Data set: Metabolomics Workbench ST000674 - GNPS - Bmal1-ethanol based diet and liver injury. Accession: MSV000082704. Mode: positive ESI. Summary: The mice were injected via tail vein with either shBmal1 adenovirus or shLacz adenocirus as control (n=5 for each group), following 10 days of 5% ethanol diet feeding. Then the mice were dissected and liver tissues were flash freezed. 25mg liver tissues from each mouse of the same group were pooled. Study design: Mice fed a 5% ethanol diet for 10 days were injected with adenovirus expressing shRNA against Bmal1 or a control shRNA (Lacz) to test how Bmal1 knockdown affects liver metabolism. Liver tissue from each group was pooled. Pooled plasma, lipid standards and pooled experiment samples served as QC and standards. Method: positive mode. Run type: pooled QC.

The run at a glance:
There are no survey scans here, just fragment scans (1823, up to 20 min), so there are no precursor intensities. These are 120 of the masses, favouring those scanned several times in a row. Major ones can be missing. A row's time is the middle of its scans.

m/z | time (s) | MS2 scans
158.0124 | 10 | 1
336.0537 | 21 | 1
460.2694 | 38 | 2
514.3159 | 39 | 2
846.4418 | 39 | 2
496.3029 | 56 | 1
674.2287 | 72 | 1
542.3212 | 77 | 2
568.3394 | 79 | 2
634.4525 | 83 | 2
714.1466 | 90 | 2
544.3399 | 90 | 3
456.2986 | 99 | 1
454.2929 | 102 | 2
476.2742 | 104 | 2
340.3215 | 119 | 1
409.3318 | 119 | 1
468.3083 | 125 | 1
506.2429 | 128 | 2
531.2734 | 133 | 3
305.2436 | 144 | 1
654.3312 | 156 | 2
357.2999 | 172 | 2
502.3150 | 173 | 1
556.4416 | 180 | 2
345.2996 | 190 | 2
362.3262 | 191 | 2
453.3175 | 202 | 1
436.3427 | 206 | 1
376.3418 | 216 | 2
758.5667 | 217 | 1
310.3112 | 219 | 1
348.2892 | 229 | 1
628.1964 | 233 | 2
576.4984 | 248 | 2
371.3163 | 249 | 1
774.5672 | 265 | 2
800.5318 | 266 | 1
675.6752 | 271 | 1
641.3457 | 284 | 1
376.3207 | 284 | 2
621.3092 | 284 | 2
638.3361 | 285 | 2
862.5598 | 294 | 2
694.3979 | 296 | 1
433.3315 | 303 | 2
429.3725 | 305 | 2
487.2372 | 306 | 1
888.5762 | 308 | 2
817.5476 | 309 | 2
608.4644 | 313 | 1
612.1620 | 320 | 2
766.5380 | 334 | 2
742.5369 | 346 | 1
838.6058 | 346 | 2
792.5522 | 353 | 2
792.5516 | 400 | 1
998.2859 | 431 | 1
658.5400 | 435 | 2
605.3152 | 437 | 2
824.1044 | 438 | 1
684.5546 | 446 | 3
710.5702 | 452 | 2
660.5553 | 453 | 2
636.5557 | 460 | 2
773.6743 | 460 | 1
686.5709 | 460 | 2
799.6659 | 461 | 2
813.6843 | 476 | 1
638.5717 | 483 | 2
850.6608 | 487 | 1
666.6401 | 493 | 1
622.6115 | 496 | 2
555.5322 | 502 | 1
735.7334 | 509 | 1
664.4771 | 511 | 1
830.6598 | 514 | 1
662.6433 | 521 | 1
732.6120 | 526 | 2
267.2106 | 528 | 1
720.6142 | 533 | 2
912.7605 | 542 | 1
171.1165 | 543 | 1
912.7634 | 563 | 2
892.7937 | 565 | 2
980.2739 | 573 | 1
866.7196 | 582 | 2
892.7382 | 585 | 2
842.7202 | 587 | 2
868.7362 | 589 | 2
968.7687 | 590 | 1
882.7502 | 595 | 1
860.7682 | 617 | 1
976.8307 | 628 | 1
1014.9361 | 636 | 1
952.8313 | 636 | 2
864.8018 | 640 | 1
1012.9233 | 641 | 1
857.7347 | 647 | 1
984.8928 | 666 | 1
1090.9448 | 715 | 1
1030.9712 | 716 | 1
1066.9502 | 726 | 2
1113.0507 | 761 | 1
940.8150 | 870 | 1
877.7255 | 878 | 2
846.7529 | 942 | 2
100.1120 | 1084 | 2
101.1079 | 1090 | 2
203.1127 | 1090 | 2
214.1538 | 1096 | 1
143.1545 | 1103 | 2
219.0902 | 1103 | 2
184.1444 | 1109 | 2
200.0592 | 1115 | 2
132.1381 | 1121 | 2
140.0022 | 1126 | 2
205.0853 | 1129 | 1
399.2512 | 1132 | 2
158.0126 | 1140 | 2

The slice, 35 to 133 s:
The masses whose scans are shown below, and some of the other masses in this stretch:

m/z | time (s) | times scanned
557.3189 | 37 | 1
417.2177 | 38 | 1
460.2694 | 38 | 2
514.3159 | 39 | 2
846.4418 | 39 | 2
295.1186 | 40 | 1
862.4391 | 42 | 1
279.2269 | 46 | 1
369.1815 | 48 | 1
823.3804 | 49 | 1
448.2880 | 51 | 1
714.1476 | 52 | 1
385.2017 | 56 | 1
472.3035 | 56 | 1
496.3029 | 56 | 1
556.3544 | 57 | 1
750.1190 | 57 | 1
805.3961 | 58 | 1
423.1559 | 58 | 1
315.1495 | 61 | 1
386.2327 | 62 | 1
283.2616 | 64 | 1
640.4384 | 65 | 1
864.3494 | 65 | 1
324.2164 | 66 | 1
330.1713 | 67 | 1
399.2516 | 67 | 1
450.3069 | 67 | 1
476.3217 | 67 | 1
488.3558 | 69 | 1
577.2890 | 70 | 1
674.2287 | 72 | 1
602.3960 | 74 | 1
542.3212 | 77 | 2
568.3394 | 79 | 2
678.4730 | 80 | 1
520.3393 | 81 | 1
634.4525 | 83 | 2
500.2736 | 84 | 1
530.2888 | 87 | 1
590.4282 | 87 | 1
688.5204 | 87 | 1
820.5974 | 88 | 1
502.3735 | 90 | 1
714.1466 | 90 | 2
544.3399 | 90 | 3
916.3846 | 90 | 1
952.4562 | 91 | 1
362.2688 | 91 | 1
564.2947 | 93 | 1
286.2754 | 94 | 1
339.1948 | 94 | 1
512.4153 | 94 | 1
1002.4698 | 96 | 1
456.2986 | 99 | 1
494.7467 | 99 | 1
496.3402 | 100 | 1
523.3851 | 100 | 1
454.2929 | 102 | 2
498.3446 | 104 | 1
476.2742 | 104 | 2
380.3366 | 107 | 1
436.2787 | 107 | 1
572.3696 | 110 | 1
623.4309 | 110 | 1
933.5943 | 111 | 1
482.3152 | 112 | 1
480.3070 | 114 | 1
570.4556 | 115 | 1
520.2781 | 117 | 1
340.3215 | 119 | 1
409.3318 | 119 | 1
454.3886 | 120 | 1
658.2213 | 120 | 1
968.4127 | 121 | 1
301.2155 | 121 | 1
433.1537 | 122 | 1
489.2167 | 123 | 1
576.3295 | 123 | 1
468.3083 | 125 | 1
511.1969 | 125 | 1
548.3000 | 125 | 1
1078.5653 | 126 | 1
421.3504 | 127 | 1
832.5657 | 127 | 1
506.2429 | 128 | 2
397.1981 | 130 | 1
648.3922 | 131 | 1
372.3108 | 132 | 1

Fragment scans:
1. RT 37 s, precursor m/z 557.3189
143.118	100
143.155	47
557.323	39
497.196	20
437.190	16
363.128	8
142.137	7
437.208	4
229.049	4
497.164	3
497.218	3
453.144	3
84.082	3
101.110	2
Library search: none. Formula candidates: C29H46N2NaO7+ 0.08. Small ions: 143.155 C8H19N2+.

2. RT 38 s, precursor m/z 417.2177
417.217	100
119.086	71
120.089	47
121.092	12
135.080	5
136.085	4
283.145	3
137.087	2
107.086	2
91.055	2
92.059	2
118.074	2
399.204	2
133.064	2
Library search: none. Formula candidates: C26H29N2O3+ 0.40. Small ions: 119.086 C9H11+.

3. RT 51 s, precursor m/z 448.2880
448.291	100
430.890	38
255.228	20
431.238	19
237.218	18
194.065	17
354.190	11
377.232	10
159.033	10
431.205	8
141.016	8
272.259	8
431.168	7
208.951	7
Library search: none. No formula scored well. Mass differences fit C6H8O6 to 272.259.

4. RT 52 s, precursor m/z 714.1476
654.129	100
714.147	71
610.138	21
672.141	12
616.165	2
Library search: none. Formula candidates: C27H33NNaO20+ 0.09. Mass differences fit C2H2O to 672.141, C2H4O2 to 654.129.

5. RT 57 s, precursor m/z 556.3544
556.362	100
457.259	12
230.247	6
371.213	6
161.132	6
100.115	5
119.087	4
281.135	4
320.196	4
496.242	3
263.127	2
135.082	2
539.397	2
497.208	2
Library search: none. No formula scored well. Small ions: 161.132 C12H17+, 135.082 C9H11O+.

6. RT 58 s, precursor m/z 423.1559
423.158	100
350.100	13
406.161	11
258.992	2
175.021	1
Composition C23H28KO5+; not identified further. This ion alone may not settle the call.

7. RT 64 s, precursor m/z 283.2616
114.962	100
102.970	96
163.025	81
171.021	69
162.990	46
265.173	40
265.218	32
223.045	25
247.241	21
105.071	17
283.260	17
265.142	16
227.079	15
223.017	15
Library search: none. No formula scored well. Mass differences fit 2 H2O to 247.241.

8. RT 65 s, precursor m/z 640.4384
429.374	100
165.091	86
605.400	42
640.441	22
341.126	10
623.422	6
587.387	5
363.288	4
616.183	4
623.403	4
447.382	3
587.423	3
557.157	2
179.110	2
Ion C35H62NO9+, likely [M+NH4]+ of C35H58O9; structure open.
Assigned peaks: 640.441 = C35H62NO9+ precursor | 429.374 = C29H49O2+ | 363.288 = C23H39O3+ | 165.091 = C10H13O2+

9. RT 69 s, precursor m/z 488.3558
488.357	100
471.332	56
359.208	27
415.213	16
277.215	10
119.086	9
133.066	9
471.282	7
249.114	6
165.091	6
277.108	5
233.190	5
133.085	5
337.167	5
Composition C26H50NO7+; not identified further.
Assigned peaks: 488.357 = C26H50NO7+ precursor | 471.332 = C26H47O7+ loss of NH3 | 359.208 = C18H31O7+ loss of C8H19N | 249.114 = C14H17O4+ | 233.190 = C16H25O+ | 165.091 = C10H13O2+ | 133.066 = C9H9O+ | 119.086 = C9H11+

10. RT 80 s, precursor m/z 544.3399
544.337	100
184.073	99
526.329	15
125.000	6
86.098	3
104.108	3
Fragments are those of a lysophosphatidylcholine. Mass fits LPC 20:4, C28H50NO7P, as [M+H]+.
Assigned peaks: 544.337 = C28H51NO7P+ precursor | 526.329 = C28H49NO6P+ loss of H2O | 184.073 = C5H15NO4P+ | 125.000 = C2H6O4P+

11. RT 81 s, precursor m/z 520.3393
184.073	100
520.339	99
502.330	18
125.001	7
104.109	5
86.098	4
[M+H]+ of LPC 18:2, C26H50NO7P (rule-based lipid annotation). Double-bond position and branching are not determined.
Assigned peaks: 520.339 = C26H51NO7P+ precursor | 502.330 = C26H49NO6P+ loss of H2O | 184.073 = C5H15NO4P+ | 125.001 = C2H6O4P+

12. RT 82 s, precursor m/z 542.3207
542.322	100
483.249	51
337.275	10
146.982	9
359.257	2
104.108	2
Appears at about the same time as scan 11, and the two masses fit one molecule, C26H50NO7P, as [M+H]+ there and [M+Na]+ here. So this ion is probably C26H50NNaO7P+.
Assigned peaks: 542.322 = C26H50NNaO7P+ precursor | 483.249 = C23H41NaO7P+ loss of C3H9N | 337.275 = C21H37O3+ | 146.982 = C2H5NaO4P+ | 104.108 = C5H14NO+

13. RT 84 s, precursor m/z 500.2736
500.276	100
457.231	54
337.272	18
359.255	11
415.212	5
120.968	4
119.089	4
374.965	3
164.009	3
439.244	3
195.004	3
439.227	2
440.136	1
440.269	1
Lipid LPE 18:2 (C23H44NO7P, [M+Na]+); chains and positions are not fixed.
Assigned peaks: 500.276 = C23H44NNaO7P+ precursor | 457.231 = C21H39NaO7P+ loss of C2H5N | 359.255 = C21H36NaO3+ loss of C2H8NO4P | 164.009 = C2H8NNaO4P+ | 120.968 = C2H2O4P+

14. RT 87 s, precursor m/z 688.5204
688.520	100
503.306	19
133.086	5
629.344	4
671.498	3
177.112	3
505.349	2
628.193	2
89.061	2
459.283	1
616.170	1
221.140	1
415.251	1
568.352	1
Ion C34H74NO12+, likely [M+NH4]+ of C34H70O12; structure open.
Chance of each structure for C34H70O12 [M+NH4]+: 15% CCCCCCCCCCCCOCCOCCOCCOCCOCCOCCOCCOCCOCCOCCOCCO | 5% CCCCCCCCCCC(C)OCCOCCOCCOCCOCCOCCOCCOCCOCCOCCOCCO (in silico) | 80% other
Assigned peaks: 688.520 = C34H74NO12+ precursor | 671.498 = C34H71O12+ loss of NH3 | 503.306 = C22H47O12+ loss of C12H27N | 459.283 = C20H43O11+ | 221.140 = C10H21O5+ | 177.112 = C8H17O4+ | 133.086 = C6H13O3+

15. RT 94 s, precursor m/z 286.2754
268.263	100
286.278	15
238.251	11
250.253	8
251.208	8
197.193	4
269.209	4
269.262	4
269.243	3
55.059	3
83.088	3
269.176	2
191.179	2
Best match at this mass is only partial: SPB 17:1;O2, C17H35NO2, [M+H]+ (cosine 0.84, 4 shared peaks). Formula candidates: C17H36NO2+ 0.65. Top candidate: [M+H]+ of C17H35NO2. Assuming C17H36NO2+: fragments: 268.263 C17H34NO+, 250.253 C17H32N+.

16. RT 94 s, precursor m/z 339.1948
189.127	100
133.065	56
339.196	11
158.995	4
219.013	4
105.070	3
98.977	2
Composition C22H27O3+; not identified further.
Assigned peaks: 339.196 = C22H27O3+ precursor | 189.127 = C13H17O+ loss of C9H10O2 | 133.065 = C9H9O+

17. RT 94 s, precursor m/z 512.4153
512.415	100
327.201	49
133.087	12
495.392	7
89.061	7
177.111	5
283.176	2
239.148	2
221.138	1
Ion C26H58NO8+, likely [M+NH4]+ of C26H54O8; structure open. Likely class: Organooxygen compounds.
Chance of each structure for C26H54O8 [M+NH4]+: 14% Dodecylheptaglycol, CCCCCCCCCCCCOCCOCCOCCOCCOCCOCCOCCO | 7% CCCCCCCCCCC(C)OCCOCCOCCOCCOCCOCCOCCO (in silico) | 6% CCCCCCCC(CCCC)OCCOCCOCCOCCOCCOCCOCCO | 73% other
Assigned peaks: 512.415 = C26H58NO8+ precursor | 495.392 = C26H55O8+ loss of NH3 | 327.201 = C14H31O8+ loss of C12H27N | 283.176 = C12H27O7+ | 177.111 = C8H17O4+ | 133.087 = C6H13O3+

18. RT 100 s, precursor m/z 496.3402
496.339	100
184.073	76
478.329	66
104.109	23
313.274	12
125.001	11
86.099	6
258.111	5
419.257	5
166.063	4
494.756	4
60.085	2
Level 3: LPC 16:0 | C24H50NO7P | [M+H]+.
Assigned peaks: 496.339 = C24H51NO7P+ precursor | 478.329 = C24H49NO6P+ loss of H2O | 419.257 = C21H40O6P+ | 313.274 = C19H37O3+ loss of C5H14NO4P | 258.111 = C8H21NO6P+ | 184.073 = C5H15NO4P+ | 166.063 = C5H13NO3P+ | 125.001 = C2H6O4P+

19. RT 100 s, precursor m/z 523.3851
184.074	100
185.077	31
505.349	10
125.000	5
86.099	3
Tentatively the lipid LPC O-18:2 (C26H52NO6P, [M+NH4]+).
Assigned peaks: 184.074 = C5H15NO4P+ | 125.000 = C2H6O4P+

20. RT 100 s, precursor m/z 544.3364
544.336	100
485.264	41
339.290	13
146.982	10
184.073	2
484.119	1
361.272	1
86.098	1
Ion C26H52NNaO7P+, likely [M+Na]+ of C26H52NO7P; structure open.
Assigned peaks: 544.336 = C26H52NNaO7P+ precursor | 485.264 = C23H43NaO7P+ loss of C3H9N | 339.290 = C21H39O3+ | 146.982 = C2H5NaO4P+

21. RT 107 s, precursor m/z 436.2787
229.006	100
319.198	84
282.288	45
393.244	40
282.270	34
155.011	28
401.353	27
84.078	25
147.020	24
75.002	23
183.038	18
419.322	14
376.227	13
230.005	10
Tentative composition C21H43NO6P+. This ion alone may not settle the call.

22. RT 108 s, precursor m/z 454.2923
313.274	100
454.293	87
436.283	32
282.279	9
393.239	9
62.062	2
[M+H]+ of LPE 16:0, C21H44NO7P (rule-based lipid annotation).
Assigned peaks: 454.293 = C21H45NO7P+ precursor | 436.283 = C21H43NO6P+ loss of H2O | 393.239 = C19H38O6P+ loss of C2H7NO | 313.274 = C19H37O3+ loss of C2H8NO4P | 282.279 = C18H36NO+ loss of C3H9O6P

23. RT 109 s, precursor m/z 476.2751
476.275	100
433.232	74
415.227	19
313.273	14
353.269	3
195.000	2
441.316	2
Comes out with scan 22, and the two masses fit one molecule, C21H44NO7P, as [M+H]+ there and [M+Na]+ here. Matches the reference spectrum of LPE 16:0: C21H44NO7P, ion [M+Na]+.
Assigned peaks: 476.275 = C21H44NNaO7P+ precursor | 433.232 = C19H39NaO7P+ loss of C2H5N | 313.273 = C19H37O3+ loss of C2H7NNaO4P

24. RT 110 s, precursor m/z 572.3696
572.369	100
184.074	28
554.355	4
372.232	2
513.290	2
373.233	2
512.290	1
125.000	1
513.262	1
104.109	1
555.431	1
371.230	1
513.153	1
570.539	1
Tentative composition C30H55NO7P+.
Assigned peaks: 572.369 = C30H55NO7P+ precursor | 373.233 = C16H38O7P+ loss of C14H17N | 372.232 = C19H35NO4P+ | 184.074 = C5H15NO4P+ | 125.000 = C2H6O4P+

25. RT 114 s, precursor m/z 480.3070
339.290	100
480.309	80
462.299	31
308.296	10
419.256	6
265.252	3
[M+H]+ of LPE 18:1, C23H46NO7P (rule-based lipid annotation).
Assigned peaks: 480.309 = C23H47NO7P+ precursor | 462.299 = C23H45NO6P+ loss of H2O | 419.256 = C21H40O6P+ loss of C2H7NO | 339.290 = C21H39O3+ loss of C2H8NO4P | 308.296 = C20H38NO+ loss of C3H9O6P

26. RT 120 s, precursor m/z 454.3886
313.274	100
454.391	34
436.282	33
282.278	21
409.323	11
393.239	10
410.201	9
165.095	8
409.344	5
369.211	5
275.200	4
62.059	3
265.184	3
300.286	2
Tentative composition C27H52NO4+. This spectrum alone may not be enough to confirm it.
Assigned peaks: 454.391 = C27H52NO4+ precursor | 313.274 = C19H37O3+ loss of C8H15NO | 282.278 = C18H36NO+ loss of C9H16O3

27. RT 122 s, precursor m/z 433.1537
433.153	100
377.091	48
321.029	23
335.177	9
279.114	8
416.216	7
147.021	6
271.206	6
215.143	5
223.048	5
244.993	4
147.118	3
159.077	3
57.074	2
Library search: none. No formula scored well. Mass differences fit C4H8 to 377.091, H3PO4 to 335.177.

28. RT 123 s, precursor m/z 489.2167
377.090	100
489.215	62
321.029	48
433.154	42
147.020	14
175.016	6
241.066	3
Tentative composition C23H39O7P2+. This ion alone may not settle the call.
Assigned peaks: 489.215 = C23H39O7P2+ precursor | 433.154 = C19H31O7P2+ loss of C4H8 | 377.090 = C15H23O7P2+ loss of C8H16 | 321.029 = C11H15O7P2+ loss of C12H24 | 175.016 = C6H8O4P+ | 147.020 = C5H8O3P+

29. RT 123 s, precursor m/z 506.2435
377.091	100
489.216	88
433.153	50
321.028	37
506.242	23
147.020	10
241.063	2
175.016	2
Ion C23H42NO7P2+, likely [M+NH4]+ of C23H38O7P2; structure open.
Chance of each structure for C23H38O7P2 [M+NH4]+: 18% CC(C)(C)c1cc(C(C)(C)C)c(OP2OCC3(CO2)COP(=O)(O)OC3)c(C(C)(C)C)c1 (in silico) | 82% other
Assigned peaks: 506.242 = C23H42NO7P2+ precursor | 489.216 = C23H39O7P2+ loss of NH3 | 433.153 = C19H31O7P2+ loss of C4H11N | 377.091 = C15H23O7P2+ loss of C8H19N | 321.028 = C11H15O7P2+ loss of C12H27N | 147.020 = C5H8O3P+

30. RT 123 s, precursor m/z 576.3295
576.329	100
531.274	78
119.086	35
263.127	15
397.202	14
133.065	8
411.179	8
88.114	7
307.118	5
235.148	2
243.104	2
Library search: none. Formula candidates: C35H46NO6+ 0.10. Mass differences fit C2H7N to 531.274. Small ions: 119.086 C9H11+.

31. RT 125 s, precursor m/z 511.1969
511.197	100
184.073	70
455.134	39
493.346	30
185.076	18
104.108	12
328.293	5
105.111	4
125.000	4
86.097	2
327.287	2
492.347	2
Elutes with scan 29, and together they fit one molecule, C23H38O7P2, as [M+NH4]+ there and [M+Na]+ here. From this scan alone: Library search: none. No formula scored well. Mass differences fit C4H8 to 455.134. Small ions: 104.108 C5H14NO+.

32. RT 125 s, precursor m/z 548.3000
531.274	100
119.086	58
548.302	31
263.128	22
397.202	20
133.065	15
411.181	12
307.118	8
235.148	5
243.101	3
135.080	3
Ion C33H42NO6+, likely [M+NH4]+ of C33H38O6; structure open.
Assigned peaks: 548.302 = C33H42NO6+ precursor | 531.274 = C33H39O6+ loss of NH3 | 411.181 = C24H27O6+ loss of C9H15N | 397.202 = C24H29O5+ loss of C9H13NO | 307.118 = C16H19O6+ | 263.128 = C15H19O4+ | 235.148 = C18H19+ | 133.065 = C9H9O+ | 119.086 = C9H11+

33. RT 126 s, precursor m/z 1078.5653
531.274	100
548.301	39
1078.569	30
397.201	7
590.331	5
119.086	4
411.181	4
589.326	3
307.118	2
Appears at about the same time as scan 32, and the two masses fit one molecule, C33H38O6, as [M+NH4]+ there and [2M+NH4]+ here. That would make the ion C66H80NO12+.

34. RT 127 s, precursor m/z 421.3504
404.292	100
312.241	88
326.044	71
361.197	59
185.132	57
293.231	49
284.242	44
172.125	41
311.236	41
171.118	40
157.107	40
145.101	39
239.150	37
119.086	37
Tentative composition C23H49O6+. This ion alone may not settle the call.

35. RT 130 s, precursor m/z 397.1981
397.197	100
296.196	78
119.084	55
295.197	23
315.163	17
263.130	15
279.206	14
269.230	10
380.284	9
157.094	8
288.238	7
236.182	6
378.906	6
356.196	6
Tentative composition C22H30NaO5+.

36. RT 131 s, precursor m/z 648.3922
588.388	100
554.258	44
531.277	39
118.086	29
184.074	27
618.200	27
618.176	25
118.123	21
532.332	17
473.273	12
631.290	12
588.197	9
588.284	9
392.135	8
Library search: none. No formula scored well. Small ions: 118.123 C6H16NO+, 118.086 C5H12NO2+.

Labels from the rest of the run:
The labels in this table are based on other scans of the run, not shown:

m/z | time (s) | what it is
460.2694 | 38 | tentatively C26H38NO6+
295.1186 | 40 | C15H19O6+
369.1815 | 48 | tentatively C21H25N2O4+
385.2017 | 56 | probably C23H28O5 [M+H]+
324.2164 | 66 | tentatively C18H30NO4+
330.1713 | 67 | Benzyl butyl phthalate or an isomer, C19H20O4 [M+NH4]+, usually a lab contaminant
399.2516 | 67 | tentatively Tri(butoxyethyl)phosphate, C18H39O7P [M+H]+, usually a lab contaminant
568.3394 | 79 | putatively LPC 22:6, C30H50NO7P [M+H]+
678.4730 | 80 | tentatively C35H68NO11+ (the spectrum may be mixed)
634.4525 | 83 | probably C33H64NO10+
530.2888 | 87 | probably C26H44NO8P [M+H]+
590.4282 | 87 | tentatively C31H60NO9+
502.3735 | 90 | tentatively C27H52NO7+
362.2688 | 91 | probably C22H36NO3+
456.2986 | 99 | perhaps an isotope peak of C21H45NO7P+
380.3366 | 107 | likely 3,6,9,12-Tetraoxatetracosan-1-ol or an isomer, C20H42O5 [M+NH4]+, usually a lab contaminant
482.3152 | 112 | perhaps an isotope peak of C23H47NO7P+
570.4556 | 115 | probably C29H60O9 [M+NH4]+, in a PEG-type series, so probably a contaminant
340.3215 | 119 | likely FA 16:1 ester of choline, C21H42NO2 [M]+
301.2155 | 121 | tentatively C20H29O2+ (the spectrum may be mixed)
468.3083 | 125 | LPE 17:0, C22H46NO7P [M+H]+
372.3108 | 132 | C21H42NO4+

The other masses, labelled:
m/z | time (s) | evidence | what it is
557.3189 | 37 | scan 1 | unassigned
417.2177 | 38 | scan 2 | unassigned
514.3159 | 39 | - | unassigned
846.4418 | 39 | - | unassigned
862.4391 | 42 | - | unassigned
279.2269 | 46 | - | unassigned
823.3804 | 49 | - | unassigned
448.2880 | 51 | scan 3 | unassigned
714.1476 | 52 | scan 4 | unassigned
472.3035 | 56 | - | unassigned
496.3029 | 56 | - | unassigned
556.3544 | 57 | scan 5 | unassigned
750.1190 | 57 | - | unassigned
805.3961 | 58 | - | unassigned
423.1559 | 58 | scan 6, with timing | probably [M+K]+ of the molecule that gives 385.2017 (C23H28O5)
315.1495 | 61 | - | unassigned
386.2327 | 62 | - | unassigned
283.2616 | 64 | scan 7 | unassigned
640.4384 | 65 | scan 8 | probably C35H58O9 [M+NH4]+
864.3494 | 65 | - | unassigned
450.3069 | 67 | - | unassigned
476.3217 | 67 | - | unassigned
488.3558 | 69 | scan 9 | C26H50NO7+
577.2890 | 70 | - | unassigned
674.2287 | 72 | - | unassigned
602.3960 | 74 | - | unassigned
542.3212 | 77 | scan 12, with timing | probably [M+Na]+ of the molecule that gives 520.3393 (LPC 18:2)
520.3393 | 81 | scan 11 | LPC 18:2, C26H50NO7P [M+H]+
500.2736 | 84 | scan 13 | LPE 18:2, C23H44NO7P [M+Na]+
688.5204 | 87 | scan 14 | probably C34H70O12 [M+NH4]+
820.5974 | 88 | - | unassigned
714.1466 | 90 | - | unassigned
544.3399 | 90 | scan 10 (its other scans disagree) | LPC 20:4, C28H50NO7P [M+H]+
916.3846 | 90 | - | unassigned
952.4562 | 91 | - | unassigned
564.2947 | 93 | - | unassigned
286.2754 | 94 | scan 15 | unassigned
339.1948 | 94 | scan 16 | C22H27O3+
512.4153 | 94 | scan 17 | probably C26H54O8 [M+NH4]+
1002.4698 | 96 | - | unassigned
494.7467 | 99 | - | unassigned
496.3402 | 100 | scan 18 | LPC 16:0, C24H50NO7P [M+H]+
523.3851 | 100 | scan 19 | tentatively LPC O-18:2, C26H52NO6P [M+NH4]+
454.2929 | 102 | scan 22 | LPE 16:0, C21H44NO7P [M+H]+
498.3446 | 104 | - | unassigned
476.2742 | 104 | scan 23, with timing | probably [M+Na]+ of the molecule that gives 454.2929 (LPE 16:0)
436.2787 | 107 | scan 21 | tentatively C21H43NO6P+
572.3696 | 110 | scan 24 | tentatively C30H55NO7P+
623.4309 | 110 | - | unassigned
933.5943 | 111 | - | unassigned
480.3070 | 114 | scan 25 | LPE 18:1, C23H46NO7P [M+H]+
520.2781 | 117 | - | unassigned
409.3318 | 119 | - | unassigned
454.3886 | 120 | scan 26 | tentatively C27H52NO4+
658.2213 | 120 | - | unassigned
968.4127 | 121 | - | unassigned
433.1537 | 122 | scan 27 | unassigned
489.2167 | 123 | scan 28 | tentatively C23H39O7P2+
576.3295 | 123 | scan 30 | unassigned
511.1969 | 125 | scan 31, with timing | probably [M+Na]+ of the molecule that gives 506.2429 (C23H38O7P2)
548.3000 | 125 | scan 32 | probably C33H38O6 [M+NH4]+
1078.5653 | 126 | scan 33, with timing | probably [2M+NH4]+ of the molecule that gives 548.3000 (C33H38O6)
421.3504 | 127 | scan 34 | tentatively C23H49O6+
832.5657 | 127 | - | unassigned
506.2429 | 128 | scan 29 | probably C23H38O7P2 [M+NH4]+
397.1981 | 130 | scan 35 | tentatively C22H30NaO5+
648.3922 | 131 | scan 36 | unassigned

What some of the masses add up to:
- At 56 s, 2 masses probably come from one molecule, C23H28O5: 385.2017 [M+H]+ and 423.1559 [M+K]+.
- At 81 s, 2 masses probably come from one molecule, LPC 18:2 (C26H50NO7P): 520.3393 [M+H]+ and 542.3212 [M+Na]+.
- At 102 s, 2 masses probably come from one molecule, LPE 16:0 (C21H44NO7P): 454.2929 [M+H]+ and 476.2742 [M+Na]+.
- At 125 s, 2 masses probably come from one molecule, C33H38O6: 548.3000 [M+NH4]+ and 1078.5653 [2M+NH4]+.
- At 128 s, 2 masses probably come from one molecule, C23H38O7P2: 506.2429 [M+NH4]+ and 511.1969 [M+Na]+.